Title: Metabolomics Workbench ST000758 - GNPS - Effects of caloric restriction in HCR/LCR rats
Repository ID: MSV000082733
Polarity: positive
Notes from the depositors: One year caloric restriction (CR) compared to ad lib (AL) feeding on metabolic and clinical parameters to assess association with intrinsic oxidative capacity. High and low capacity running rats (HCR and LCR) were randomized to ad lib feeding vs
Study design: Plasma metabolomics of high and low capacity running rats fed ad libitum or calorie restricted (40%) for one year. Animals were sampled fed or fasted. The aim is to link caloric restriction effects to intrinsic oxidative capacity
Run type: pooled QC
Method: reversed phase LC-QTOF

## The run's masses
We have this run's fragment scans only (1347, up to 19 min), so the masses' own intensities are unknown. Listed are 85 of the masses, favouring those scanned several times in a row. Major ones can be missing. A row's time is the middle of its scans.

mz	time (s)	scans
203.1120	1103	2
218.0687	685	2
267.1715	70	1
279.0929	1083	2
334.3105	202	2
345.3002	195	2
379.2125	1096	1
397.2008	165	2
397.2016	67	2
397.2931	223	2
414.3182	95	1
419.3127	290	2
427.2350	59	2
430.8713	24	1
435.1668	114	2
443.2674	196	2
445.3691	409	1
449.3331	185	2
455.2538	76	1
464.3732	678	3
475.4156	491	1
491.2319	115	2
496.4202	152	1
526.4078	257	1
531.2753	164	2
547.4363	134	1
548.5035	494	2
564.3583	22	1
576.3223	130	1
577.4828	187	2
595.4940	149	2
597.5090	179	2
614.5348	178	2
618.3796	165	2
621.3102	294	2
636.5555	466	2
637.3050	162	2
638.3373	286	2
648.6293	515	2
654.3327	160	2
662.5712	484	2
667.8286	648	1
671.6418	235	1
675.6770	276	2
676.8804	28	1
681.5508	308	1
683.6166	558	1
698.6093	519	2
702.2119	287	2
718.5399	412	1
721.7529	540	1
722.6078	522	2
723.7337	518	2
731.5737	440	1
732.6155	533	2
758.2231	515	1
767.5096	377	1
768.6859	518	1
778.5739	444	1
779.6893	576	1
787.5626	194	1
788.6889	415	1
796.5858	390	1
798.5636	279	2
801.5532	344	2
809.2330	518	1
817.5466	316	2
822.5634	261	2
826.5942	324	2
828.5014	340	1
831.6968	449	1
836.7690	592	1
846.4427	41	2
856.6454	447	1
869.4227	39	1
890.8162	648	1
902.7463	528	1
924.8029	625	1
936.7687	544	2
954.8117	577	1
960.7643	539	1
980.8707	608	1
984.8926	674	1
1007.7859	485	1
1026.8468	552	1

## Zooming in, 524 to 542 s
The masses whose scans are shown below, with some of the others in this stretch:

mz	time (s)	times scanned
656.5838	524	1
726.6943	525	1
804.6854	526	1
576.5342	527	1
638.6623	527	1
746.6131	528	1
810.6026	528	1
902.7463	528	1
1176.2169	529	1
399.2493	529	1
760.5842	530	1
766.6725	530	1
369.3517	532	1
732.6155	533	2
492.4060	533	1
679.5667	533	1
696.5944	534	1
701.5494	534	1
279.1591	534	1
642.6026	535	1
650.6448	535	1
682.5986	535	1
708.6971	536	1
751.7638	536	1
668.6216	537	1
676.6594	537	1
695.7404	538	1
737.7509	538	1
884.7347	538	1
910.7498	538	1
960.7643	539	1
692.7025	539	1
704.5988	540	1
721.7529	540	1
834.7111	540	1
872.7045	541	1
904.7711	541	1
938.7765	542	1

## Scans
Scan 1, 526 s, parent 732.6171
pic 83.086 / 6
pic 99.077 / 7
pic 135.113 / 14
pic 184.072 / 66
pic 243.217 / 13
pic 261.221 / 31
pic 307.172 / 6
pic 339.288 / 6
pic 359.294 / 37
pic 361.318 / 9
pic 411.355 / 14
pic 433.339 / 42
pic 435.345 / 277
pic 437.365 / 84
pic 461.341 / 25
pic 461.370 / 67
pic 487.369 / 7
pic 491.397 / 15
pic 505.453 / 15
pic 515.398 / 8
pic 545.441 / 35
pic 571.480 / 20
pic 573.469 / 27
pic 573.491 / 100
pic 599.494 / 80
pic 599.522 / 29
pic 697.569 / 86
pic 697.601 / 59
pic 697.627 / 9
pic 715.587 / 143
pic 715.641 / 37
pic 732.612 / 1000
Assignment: Composition C45H82NO6+; not identified further. Estimated probability 0.96.

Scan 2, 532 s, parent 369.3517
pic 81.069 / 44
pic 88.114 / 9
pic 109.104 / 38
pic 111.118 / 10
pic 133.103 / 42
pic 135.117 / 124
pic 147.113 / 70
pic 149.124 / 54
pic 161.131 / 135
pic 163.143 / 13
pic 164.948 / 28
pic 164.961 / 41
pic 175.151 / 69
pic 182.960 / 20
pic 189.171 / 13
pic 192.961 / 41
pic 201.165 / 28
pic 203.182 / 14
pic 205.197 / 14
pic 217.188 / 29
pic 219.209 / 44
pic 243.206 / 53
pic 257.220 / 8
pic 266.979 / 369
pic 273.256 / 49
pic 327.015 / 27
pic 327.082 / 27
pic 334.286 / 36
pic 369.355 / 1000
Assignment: Composition C27H45+; not identified further. This scan alone may not settle the call.

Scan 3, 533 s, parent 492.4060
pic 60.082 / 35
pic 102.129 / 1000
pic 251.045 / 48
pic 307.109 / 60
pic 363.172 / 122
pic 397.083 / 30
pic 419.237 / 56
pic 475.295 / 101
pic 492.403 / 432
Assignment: Ion formula probably C30H54NO4+. This scan alone may not settle the call. Estimated probability 0.71.

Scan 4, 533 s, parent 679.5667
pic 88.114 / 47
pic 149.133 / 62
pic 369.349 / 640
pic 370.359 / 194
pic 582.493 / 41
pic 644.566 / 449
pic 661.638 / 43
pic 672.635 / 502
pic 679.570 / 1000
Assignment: Ion formula probably C45H75O4+. This scan alone may not settle the call.

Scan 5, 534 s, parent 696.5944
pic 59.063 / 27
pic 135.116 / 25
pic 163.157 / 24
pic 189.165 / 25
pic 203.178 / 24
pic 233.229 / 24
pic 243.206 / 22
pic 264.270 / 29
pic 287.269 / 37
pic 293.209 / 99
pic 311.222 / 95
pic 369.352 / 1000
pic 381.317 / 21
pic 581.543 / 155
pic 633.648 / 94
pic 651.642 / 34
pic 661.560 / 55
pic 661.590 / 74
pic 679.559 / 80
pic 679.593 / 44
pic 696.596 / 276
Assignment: Ion formula probably C45H78NO4+. This ion alone may not settle the call. Estimated probability 0.64.

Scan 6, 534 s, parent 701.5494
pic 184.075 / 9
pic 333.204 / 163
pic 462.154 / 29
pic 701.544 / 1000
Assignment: Ion formula probably C45H74NaO4+. This ion alone may not settle the call. Estimated probability 0.69.

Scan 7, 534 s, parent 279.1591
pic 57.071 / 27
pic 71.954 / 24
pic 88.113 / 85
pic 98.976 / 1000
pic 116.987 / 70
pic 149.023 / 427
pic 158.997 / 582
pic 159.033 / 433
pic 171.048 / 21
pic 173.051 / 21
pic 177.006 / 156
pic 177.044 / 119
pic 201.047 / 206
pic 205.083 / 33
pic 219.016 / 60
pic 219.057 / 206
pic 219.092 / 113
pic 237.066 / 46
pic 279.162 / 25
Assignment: Likely calcium adduct ion: CaC10H27N2O4+. Estimated probability 0.73.

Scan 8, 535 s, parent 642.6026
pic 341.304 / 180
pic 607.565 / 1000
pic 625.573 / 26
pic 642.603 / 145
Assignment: Losses from the precursor: H2O + NH3 to 607.565. Ion formula probably C39H80NO5+.

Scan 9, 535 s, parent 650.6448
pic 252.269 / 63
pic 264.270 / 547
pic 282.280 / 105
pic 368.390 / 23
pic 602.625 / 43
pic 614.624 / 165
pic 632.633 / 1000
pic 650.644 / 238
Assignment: ceramide; Cer 18:1;O2/24:0; C42H83NO3; [M+H]+. Double-bond positions are not determined.

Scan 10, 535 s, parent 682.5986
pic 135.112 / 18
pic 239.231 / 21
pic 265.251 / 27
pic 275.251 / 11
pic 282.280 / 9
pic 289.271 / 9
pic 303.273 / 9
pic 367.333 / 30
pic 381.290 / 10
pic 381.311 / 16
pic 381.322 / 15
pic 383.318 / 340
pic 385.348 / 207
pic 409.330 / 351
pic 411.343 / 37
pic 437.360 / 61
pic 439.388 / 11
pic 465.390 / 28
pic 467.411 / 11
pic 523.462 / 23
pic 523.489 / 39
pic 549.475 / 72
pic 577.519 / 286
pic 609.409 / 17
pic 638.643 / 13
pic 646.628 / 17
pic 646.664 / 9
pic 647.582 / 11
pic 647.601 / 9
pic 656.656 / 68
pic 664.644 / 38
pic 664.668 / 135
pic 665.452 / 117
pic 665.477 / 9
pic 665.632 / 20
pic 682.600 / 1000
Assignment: Composition C41H80NO6+; not identified further. Estimated probability 0.98. Likely class: Glycerolipids. This scan alone may not settle the call.

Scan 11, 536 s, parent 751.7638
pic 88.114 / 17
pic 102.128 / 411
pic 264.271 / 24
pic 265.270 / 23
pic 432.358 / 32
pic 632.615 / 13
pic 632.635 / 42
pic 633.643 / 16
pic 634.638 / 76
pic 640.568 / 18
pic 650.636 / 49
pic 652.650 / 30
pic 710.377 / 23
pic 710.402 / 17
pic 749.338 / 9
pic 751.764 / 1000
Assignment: Low-mass fragments fit 102.128 C6H16N+. Candidate ion formulas, none certain: C48H99N2O3+ 0.14. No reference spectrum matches.

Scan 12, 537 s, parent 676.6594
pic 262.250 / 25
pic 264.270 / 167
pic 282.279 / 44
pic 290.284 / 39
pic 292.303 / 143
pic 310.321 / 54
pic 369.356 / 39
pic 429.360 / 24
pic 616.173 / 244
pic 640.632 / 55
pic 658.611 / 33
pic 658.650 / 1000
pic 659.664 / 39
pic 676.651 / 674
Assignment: Losses from the precursor: H2O to 658.650. Candidate ion formulas, none certain: C44H86NO3+ 0.91. The first would be C44H85NO3 as [M+H]+. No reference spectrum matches.

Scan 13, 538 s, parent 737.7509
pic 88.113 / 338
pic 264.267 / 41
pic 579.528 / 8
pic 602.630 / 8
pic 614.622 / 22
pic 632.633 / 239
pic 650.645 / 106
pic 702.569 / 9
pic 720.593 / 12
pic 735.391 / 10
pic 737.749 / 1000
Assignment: Low-mass fragments fit 88.113 C5H14N+. Candidate ion formulas, none certain: C47H97N2O3+ 0.37. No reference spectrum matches.

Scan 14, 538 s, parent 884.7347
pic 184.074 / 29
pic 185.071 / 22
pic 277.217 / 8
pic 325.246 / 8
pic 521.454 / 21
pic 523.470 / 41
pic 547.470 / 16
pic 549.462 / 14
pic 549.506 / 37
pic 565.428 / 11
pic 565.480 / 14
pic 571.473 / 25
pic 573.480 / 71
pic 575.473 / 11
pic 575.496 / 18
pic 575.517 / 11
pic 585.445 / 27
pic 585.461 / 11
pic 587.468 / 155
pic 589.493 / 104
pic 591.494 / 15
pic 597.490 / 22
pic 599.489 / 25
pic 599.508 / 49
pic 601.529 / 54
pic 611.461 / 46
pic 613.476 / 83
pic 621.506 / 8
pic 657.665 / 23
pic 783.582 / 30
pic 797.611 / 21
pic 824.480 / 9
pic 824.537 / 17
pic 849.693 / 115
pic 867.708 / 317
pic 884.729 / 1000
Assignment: Losses from the precursor: NH3 to 867.708. Ion formula probably C55H98NO7+. This ion alone may not settle the call. Estimated probability 0.84.

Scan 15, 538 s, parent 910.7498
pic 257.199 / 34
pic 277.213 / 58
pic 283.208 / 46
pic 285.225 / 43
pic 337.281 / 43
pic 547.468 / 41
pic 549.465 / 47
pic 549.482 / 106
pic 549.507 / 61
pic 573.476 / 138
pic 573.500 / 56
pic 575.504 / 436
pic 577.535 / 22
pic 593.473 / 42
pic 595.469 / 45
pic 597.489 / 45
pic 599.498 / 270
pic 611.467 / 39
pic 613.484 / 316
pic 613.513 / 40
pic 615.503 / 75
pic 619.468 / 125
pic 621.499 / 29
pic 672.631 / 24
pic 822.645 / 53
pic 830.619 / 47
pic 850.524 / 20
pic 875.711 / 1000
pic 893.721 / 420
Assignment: Losses from the precursor: NH3 to 893.721, H2O + NH3 to 875.711. C57H100NO7+; most likely C57H96O7 as [M+NH4]+. No structure assigned. Estimated probability 0.91.

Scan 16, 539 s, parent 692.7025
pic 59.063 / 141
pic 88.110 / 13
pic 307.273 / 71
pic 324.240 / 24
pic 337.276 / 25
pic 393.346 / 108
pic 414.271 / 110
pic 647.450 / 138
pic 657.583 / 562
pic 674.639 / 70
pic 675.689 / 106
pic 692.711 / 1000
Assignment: Reads as inorganic or metal-containing ion. Estimated probability 0.80.

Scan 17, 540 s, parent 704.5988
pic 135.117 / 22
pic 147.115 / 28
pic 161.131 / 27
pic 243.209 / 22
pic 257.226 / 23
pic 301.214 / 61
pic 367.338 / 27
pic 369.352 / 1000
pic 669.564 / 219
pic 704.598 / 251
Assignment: Lipid CE 20:5;O (C47H74O3, [M+NH4]+); chains and positions are not fixed. Estimated probability 0.94.

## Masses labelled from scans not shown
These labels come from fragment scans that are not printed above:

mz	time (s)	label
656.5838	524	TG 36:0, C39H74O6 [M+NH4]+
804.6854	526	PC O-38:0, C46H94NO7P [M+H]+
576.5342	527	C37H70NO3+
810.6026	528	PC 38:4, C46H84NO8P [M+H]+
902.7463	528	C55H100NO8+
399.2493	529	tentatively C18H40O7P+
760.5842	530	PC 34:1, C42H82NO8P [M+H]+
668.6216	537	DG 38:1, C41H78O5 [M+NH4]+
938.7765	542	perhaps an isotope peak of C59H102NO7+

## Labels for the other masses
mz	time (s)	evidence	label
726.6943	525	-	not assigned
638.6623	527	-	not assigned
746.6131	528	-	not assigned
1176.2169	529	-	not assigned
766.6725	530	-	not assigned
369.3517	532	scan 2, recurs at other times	probably C27H45+ (perhaps background, or a peak's tail)
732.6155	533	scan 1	C45H82NO6+
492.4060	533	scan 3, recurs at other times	tentatively C30H54NO4+ (perhaps background, or a peak's tail)
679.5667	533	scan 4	tentatively C45H75O4+
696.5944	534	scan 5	tentatively C45H78NO4+
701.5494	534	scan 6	tentatively C45H74NaO4+
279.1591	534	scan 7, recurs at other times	probably a calcium adduct ion (perhaps background, or a peak's tail)
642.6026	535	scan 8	tentatively C39H80NO5+
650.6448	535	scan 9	Cer 18:1;O2/24:0, C42H83NO3 [M+H]+
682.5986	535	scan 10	probably C41H80NO6+
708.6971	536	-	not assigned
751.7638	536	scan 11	not assigned
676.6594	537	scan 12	not assigned
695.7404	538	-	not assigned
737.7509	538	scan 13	not assigned
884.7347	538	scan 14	tentatively C55H98NO7+
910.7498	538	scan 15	probably C57H96O7 [M+NH4]+
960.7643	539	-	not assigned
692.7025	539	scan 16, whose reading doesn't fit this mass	not assigned
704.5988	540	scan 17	CE 20:5;O, C47H74O3 [M+NH4]+
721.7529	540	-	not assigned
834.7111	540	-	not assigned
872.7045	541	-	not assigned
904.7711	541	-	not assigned